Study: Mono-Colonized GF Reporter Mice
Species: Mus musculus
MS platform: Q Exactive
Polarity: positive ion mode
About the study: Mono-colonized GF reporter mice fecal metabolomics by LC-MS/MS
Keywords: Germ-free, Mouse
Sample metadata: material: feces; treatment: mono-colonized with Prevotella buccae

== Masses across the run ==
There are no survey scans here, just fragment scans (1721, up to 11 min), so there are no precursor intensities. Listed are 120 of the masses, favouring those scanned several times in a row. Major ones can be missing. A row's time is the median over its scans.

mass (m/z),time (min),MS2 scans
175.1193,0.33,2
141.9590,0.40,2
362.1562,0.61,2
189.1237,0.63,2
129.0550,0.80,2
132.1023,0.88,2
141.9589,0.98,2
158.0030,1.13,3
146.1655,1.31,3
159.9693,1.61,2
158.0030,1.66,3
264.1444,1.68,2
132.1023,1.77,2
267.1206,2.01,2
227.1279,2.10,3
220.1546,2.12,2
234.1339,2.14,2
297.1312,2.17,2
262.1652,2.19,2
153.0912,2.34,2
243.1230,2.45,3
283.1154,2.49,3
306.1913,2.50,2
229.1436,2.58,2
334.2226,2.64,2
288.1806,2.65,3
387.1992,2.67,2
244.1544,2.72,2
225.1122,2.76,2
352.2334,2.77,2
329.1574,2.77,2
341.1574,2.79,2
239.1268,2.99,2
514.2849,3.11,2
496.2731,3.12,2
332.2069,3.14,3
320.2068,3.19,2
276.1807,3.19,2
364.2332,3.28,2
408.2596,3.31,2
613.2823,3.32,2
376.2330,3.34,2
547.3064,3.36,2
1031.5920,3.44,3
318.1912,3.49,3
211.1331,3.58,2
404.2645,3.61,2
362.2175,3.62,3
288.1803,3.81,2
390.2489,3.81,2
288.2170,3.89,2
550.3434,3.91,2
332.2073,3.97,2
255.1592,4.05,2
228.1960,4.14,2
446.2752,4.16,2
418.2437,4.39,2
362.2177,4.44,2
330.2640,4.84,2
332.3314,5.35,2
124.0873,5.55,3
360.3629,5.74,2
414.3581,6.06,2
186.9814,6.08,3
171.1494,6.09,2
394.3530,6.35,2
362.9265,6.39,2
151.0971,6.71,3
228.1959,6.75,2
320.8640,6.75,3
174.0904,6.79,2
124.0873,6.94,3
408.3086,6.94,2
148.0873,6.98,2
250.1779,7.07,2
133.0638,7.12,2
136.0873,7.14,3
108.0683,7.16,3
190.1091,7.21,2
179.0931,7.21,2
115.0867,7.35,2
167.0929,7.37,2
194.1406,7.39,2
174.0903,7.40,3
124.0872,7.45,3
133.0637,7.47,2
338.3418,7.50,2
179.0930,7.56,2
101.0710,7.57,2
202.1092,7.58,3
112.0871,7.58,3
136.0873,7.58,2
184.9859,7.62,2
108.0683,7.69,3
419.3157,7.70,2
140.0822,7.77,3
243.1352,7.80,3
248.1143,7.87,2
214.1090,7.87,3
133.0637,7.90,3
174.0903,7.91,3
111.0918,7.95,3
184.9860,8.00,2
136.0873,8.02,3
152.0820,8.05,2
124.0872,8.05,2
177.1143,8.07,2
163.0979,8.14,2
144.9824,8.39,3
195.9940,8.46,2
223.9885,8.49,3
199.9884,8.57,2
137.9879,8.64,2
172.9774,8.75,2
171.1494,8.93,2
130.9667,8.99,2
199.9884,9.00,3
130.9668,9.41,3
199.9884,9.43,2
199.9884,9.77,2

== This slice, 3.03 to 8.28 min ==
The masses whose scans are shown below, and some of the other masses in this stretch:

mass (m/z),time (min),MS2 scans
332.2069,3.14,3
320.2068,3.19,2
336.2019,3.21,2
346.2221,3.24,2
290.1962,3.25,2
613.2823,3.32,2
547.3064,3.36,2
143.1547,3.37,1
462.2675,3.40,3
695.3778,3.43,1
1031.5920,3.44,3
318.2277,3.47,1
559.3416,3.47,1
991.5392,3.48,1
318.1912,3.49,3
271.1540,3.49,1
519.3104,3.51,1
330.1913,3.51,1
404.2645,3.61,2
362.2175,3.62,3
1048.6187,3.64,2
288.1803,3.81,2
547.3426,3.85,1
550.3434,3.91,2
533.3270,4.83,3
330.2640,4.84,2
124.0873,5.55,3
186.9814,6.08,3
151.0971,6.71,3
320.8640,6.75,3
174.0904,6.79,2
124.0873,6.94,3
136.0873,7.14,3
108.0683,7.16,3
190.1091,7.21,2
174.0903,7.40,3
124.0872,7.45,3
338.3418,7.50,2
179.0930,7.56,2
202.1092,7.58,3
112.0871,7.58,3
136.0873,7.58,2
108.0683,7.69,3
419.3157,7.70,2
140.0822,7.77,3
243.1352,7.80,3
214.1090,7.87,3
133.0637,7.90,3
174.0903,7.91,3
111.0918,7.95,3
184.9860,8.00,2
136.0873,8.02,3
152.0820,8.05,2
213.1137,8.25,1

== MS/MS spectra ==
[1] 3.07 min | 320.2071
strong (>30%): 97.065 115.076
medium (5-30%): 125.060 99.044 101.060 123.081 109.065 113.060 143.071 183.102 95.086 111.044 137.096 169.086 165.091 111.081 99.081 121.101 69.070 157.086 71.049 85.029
C15H30NO6+; most likely C15H26O6 as [M+NH4]+. No structure assigned. Confidence 0.80.
Peak assignments:
  169.086 C9H13O3+
  165.091 C10H13O2+
  157.086 C8H13O3+
  143.071 C7H11O3+
  137.096 C9H13O+
  125.060 C7H9O2+
  121.101 C9H13+
  115.076 C6H11O2+
  113.060 C6H9O2+
  111.081 C7H11O+
  111.044 C6H7O2+
  109.065 C7H9O+
  101.060 C5H9O2+
  99.081 C6H11O+
  99.044 C5H7O2+
  97.065 C6H9O+
  95.086 C7H11+
  85.029 C4H5O2+
  71.049 C4H7O+
  69.070 C5H9+

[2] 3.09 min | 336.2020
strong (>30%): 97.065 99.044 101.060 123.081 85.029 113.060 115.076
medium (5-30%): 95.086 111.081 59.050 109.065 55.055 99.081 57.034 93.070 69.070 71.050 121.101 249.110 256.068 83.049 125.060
C15H30NO7+; most likely C15H26O7 as [M+NH4]+. No structure assigned. Confidence 0.84.
Peak assignments:
  125.060 C7H9O2+
  121.101 C9H13+
  115.076 C6H11O2+
  113.060 C6H9O2+
  111.081 C7H11O+
  109.065 C7H9O+
  101.060 C5H9O2+
  99.081 C6H11O+
  99.044 C5H7O2+
  97.065 C6H9O+
  95.086 C7H11+
  93.070 C7H9+
  85.029 C4H5O2+
  83.049 C5H7O+
  71.050 C4H7O+
  69.070 C5H9+
  59.050 C3H7O+
  57.034 C3H5O+
  55.055 C4H7+

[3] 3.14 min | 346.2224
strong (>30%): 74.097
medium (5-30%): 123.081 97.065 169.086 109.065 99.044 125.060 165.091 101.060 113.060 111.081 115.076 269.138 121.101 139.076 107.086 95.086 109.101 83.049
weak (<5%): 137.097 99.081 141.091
Ion formula probably C17H32NO6+. This scan alone may not settle the call. Confidence 0.88.
Peak assignments:
  269.138 C14H21O5+
  169.086 C9H13O3+
  165.091 C10H13O2+
  141.091 C8H13O2+
  139.076 C8H11O2+
  137.097 C9H13O+
  125.060 C7H9O2+
  121.101 C9H13+
  115.076 C6H11O2+
  113.060 C6H9O2+
  111.081 C7H11O+
  109.101 C8H13+
  109.065 C7H9O+
  107.086 C8H11+
  101.060 C5H9O2+
  99.081 C6H11O+
  99.044 C5H7O2+
  97.065 C6H9O+
  95.086 C7H11+
  83.049 C5H7O+
  74.097 C4H12N+

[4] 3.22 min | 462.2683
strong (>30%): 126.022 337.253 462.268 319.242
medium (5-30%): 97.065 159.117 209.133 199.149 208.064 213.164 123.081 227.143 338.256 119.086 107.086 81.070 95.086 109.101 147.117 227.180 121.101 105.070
Ion formula probably C26H40NO4S+. Possibly formed in the source. Confidence 0.64.
Peak assignments:
  462.268 precursor
  337.253 C24H33O+
  319.242 C24H31+
  227.180 C17H23+
  227.143 C16H19O+
  213.164 C16H21+
  209.133 C16H17+
  208.064 C7H14NO4S+
  199.149 C15H19+
  159.117 C12H15+
  147.117 C11H15+
  126.022 C2H8NO3S+
  121.101 C9H13+
  119.086 C9H11+
  109.101 C8H13+
  107.086 C8H11+
  105.070 C8H9+
  97.065 C6H9O+
  95.086 C7H11+
  81.070 C6H9+

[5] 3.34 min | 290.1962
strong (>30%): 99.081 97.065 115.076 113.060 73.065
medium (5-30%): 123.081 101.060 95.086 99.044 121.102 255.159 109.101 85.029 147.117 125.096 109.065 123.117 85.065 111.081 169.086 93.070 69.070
C14H28NO5+; most likely C14H24O5 as [M+NH4]+. No structure assigned. Confidence 0.87.
Peak assignments:
  255.159 C14H23O4+ (H2O + NH3 lost)
  147.117 C11H15+
  125.096 C8H13O+
  123.117 C9H15+
  121.102 C9H13+
  115.076 C6H11O2+
  113.060 C6H9O2+
  111.081 C7H11O+
  109.101 C8H13+
  109.065 C7H9O+
  101.060 C5H9O2+
  99.081 C6H11O+
  99.044 C5H7O2+
  97.065 C6H9O+
  95.086 C7H11+
  93.070 C7H9+
  85.065 C5H9O+
  85.029 C4H5O2+
  73.065 C4H9O+
  69.070 C5H9+

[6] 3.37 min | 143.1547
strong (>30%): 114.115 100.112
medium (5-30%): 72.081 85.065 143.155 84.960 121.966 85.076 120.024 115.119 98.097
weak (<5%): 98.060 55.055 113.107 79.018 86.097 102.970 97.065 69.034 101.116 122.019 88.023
C8H19N2+; most likely C8H18N2 as [M+H]+. No structure assigned. Confidence 0.73.
Peak assignments:
  143.155 precursor
  100.112 C6H14N+ (C2H5N lost)
  98.097 C6H12N+ (C2H7N lost)
  85.076 C4H9N2+ (C4H10 lost)
  72.081 C4H10N+ (C4H9N lost)

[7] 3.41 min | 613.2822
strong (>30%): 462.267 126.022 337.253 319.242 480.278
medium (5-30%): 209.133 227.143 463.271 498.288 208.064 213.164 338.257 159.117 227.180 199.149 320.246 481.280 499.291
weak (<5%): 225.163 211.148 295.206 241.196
Composition C26H49N2O10S2+; not identified further. Confidence 0.99. Likely class: Steroids and steroid derivatives.
Peak assignments:
  241.196 C18H25+
  227.180 C17H23+
  227.143 C16H19O+
  213.164 C16H21+
  211.148 C16H19+
  208.064 C7H14NO4S+
  199.149 C15H19+
  159.117 C12H15+
  126.022 C2H8NO3S+

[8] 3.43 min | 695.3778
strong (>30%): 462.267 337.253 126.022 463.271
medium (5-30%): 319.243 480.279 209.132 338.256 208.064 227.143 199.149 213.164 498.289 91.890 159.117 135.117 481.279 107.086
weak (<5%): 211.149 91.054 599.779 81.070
Composition C32H59N2O12S+; not identified further. Confidence 0.93.
Peak assignments:
  498.289 C26H44NO6S+
  481.279 C26H41O8+
  480.279 C22H42NO10+
  227.143 C16H19O+
  213.164 C16H21+
  211.149 C16H19+
  208.064 C7H14NO4S+
  199.149 C15H19+
  159.117 C12H15+
  135.117 C10H15+
  126.022 C2H8NO3S+
  107.086 C8H11+
  91.054 C7H7+
  81.070 C6H9+

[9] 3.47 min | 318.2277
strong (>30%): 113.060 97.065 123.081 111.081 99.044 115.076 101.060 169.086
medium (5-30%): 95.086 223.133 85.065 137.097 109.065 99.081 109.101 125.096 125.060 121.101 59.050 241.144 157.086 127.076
Ion formula probably C16H32NO5+. Confidence 0.55.
Peak assignments:
  241.144 C13H21O4+
  223.133 C13H19O3+
  169.086 C9H13O3+
  157.086 C8H13O3+
  137.097 C9H13O+
  127.076 C7H11O2+
  125.096 C8H13O+
  125.060 C7H9O2+
  121.101 C9H13+
  115.076 C6H11O2+
  113.060 C6H9O2+
  111.081 C7H11O+
  109.101 C8H13+
  109.065 C7H9O+
  101.060 C5H9O2+
  99.081 C6H11O+
  99.044 C5H7O2+
  97.065 C6H9O+
  95.086 C7H11+
  85.065 C5H9O+
  59.050 C3H7O+

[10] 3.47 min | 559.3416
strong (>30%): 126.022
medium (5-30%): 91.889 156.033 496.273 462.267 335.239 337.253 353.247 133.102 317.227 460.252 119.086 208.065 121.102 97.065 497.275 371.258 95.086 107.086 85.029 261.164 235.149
C28H51N2O7S+; most likely C28H47NO7S as [M+NH4]+. No structure assigned. Confidence 0.73.
Possible structures for C28H47NO7S [M+NH4]+ (probability):
  CC(=O)OC1CCC2(C)C(C1)CC(O)C1C2CCC2(C)C(C(C)CCC(=O)NCCS(=O)(=O)O)CCC12, p=43%
  not listed, p=57%
Peak assignments:
  496.273 C26H42NO6S+
  462.267 C26H40NO4S+
  460.252 C26H38NO4S+
  353.247 C16H37N2O4S+
  337.253 C16H37N2O3S+
  317.227 C16H33N2O2S+
  235.149 C18H19+
  208.065 C7H14NO4S+
  156.033 C3H10NO4S+
  133.102 C10H13+
  126.022 C2H8NO3S+
  121.102 C9H13+
  119.086 C9H11+
  107.086 C8H11+
  97.065 C6H9O+
  95.086 C7H11+
  85.029 C4H5O2+

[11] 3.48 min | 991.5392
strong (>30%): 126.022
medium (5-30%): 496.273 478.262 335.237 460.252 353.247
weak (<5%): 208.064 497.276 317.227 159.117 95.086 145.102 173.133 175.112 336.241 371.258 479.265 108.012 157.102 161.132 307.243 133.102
Ion formula probably C52H83N2O12S2+. Confidence 0.71.
Peak assignments:
  460.252 C26H38NO4S+
  208.064 C7H14NO4S+
  126.022 C2H8NO3S+

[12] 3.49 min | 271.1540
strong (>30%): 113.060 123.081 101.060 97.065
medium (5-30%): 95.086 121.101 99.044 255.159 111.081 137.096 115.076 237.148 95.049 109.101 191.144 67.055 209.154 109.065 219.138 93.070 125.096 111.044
Ion formula probably C14H23O5+. Confidence 0.76.
Peak assignments:
  209.154 C13H21O2+ (CH2O3 lost)
  191.144 C13H19O+ (CH4O4 lost)
  137.096 C9H13O+
  125.096 C8H13O+
  121.101 C9H13+
  115.076 C6H11O2+
  113.060 C6H9O2+
  111.081 C7H11O+
  111.044 C6H7O2+
  109.101 C8H13+
  109.065 C7H9O+
  101.060 C5H9O2+
  99.044 C5H7O2+
  97.065 C6H9O+
  95.086 C7H11+
  95.049 C6H7O+
  93.070 C7H9+
  67.055 C5H7+

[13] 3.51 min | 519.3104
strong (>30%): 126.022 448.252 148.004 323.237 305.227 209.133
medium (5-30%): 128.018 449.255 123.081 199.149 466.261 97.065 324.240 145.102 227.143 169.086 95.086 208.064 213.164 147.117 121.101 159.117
[M+NH4]+ of C25H43NO7S; probably CC(CC(=O)NCCS(=O)(=O)O)C1CCC2C3C(O)CC4CC(O)CCC4(C)C3CC(O)C12C or a near isomer. Confidence 0.79. Likely class: Steroids and steroid derivatives.
Possible structures for C25H43NO7S [M+NH4]+ (probability):
  CC(CC(=O)NCCS(=O)(=O)O)C1CCC2C3C(O)CC4CC(O)CCC4(C)C3CC(O)C12C, p=15%
  CC12CCC(O)CC1CC(O)C1C2CC(O)C2(C)C(CCCC(=O)NCCS(=O)(=O)O)CCC12, p=6%
  CC(CCC(=O)NCCS(=O)(=O)O)C1CCC2C1C(O)CC1C2C(O)CC2CC(O)CCC21C (in silico), p=6%
  not listed, p=73%
Peak assignments:
  448.252 C25H38NO4S+
  227.143 C16H19O+
  213.164 C16H21+
  208.064 C7H14NO4S+
  199.149 C15H19+
  169.086 C9H13O3+
  159.117 C12H15+
  147.117 C11H15+
  145.102 C11H13+
  126.022 C2H8NO3S+
  121.101 C9H13+
  97.065 C6H9O+
  95.086 C7H11+

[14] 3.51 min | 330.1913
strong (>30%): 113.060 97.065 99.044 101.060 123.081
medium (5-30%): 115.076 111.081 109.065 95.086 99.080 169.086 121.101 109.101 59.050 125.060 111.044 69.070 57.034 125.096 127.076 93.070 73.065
Ion formula probably C16H28NO6+. Confidence 0.59.
Peak assignments:
  169.086 C9H13O3+
  127.076 C7H11O2+
  125.096 C8H13O+
  125.060 C7H9O2+
  121.101 C9H13+
  115.076 C6H11O2+
  113.060 C6H9O2+
  111.081 C7H11O+
  111.044 C6H7O2+
  109.101 C8H13+
  109.065 C7H9O+
  101.060 C5H9O2+
  99.080 C6H11O+
  99.044 C5H7O2+
  97.065 C6H9O+
  95.086 C7H11+
  93.070 C7H9+
  73.065 C4H9O+
  69.070 C5H9+
  59.050 C3H7O+
  57.034 C3H5O+

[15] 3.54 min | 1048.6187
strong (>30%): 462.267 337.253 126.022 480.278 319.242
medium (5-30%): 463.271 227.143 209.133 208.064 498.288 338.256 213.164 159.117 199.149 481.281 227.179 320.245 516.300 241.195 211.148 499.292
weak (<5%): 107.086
Tentatively taurohyocholic acid, CC(CCC(=O)NCCS(=O)(=O)O)C1CCC2C3C(O)C(O)C4CC(O)CCC4(C)C3CCC12C or a related isomer (C26H45NO7S, [2M+NH4]+). Another ion of the same compound would help confirm this. Confidence 0.65.
Peak assignments:
  241.195 C18H25+
  227.179 C17H23+
  227.143 C16H19O+
  213.164 C16H21+
  211.148 C16H19+
  208.064 C7H14NO4S+
  199.149 C15H19+
  159.117 C12H15+
  126.022 C2H8NO3S+
  107.086 C8H11+

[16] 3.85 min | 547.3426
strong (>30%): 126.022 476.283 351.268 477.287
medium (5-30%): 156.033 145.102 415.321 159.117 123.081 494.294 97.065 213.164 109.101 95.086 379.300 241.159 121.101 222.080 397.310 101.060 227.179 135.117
C27H51N2O7S+; most likely C27H47NO7S as [M+NH4]+. No structure assigned. Confidence 0.85. Likely class: Steroids and steroid derivatives.
Possible structures for C27H47NO7S [M+NH4]+ (probability):
  CC(CCCC(=O)NCCS(=O)(=O)O)C1CCC2C3C(O)CC4CC(O)CCC4(C)C3CC(O)C12C (in silico), p=12%
  not listed, p=88%
Peak assignments:
  494.294 C27H44NO5S+ (2 H2O + NH3 lost)
  476.283 C27H42NO4S+
  379.300 C19H43N2O3S+
  241.159 C17H21O+
  227.179 C17H23+
  222.080 C8H16NO4S+
  213.164 C16H21+
  159.117 C12H15+
  156.033 C3H10NO4S+
  145.102 C11H13+
  135.117 C10H15+
  126.022 C2H8NO3S+
  121.101 C9H13+
  109.101 C8H13+
  101.060 C5H9O2+
  97.065 C6H9O+
  95.086 C7H11+

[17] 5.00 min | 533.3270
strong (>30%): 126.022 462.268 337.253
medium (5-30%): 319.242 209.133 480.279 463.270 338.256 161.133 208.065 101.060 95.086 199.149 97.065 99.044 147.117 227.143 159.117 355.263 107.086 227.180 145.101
C26H45NO7S, [M+NH4]+: Taurocholic acid or an isomer (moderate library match). CC(CCC(=O)NCCS(=O)(=O)O)C1CCC2C3C(O)CC4CC(O)CCC4(C)C3CC(O)C12C. Class: Steroids and steroid derivatives.
Peak assignments:
  480.279 C26H42NO5S+ (2 H2O + NH3 lost)
  462.268 C26H40NO4S+
  227.180 C17H23+
  227.143 C16H19O+
  208.065 C7H14NO4S+
  199.149 C15H19+
  161.133 C12H17+
  159.117 C12H15+
  147.117 C11H15+
  145.101 C11H13+
  126.022 C2H8NO3S+
  107.086 C8H11+
  95.086 C7H11+

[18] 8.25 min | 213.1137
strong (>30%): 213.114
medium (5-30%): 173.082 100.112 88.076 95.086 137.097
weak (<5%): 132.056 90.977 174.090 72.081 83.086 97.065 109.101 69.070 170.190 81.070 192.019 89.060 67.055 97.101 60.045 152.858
Ion formula probably C12H13N4+. Another ion of the same compound would help confirm this.

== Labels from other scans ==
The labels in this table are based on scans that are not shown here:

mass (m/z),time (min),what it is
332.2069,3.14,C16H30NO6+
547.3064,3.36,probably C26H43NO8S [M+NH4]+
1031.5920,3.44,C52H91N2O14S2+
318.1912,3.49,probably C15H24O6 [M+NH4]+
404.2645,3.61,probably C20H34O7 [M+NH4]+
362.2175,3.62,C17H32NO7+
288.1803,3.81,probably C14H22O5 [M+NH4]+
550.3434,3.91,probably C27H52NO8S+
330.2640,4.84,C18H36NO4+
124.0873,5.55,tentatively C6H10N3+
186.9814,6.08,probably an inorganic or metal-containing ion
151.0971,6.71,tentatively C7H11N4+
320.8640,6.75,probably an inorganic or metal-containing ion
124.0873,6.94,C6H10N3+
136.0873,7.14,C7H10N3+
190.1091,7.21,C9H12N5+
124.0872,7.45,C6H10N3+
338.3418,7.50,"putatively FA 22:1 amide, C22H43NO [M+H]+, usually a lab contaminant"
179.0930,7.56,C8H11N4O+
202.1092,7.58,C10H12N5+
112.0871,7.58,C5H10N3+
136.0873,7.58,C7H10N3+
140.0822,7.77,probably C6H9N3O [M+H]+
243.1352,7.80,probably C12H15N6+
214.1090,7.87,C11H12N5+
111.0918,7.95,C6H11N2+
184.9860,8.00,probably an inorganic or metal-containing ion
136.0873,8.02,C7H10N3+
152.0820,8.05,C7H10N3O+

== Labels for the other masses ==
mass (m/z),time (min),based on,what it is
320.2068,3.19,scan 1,"probably C15H26O6 [M+NH4]+, in a PEG-type series, so probably a contaminant"
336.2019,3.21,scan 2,probably C15H26O7 [M+NH4]+
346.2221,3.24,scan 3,"tentatively C17H32NO6+, in a PEG-type series, so probably a contaminant"
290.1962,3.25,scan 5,"probably C14H24O5 [M+NH4]+, in a PEG-type series, so probably a contaminant"
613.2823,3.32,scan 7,C26H49N2O10S2+
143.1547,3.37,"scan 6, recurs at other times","probably C8H18N2 [M+H]+ (perhaps background, or a peak's tail)"
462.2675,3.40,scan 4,tentatively C26H40NO4S+
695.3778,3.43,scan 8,C32H59N2O12S+
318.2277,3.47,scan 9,tentatively C16H32NO5+
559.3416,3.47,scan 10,probably C28H47NO7S [M+NH4]+
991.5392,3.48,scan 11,tentatively C52H83N2O12S2+
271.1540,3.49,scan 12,tentatively C14H23O5+
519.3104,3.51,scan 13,"likely CC(CC(=O)NCCS(=O)(=O)O)C1CCC2C3C(O)CC4CC(O)CCC4(C)C3CC(O)C12C or an isomer, C25H43NO7S [M+NH4]+"
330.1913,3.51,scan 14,tentatively C16H28NO6+
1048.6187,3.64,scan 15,"tentatively taurohyocholic acid or an isomer, C26H45NO7S [2M+NH4]+"
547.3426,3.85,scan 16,probably C27H47NO7S [M+NH4]+
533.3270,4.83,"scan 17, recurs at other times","tentatively Taurocholic acid or an isomer, C26H45NO7S [M+NH4]+ (perhaps background, or a peak's tail)"
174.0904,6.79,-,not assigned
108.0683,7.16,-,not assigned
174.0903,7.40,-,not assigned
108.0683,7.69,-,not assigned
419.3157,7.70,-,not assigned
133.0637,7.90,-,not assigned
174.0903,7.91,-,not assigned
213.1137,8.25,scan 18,tentatively C12H13N4+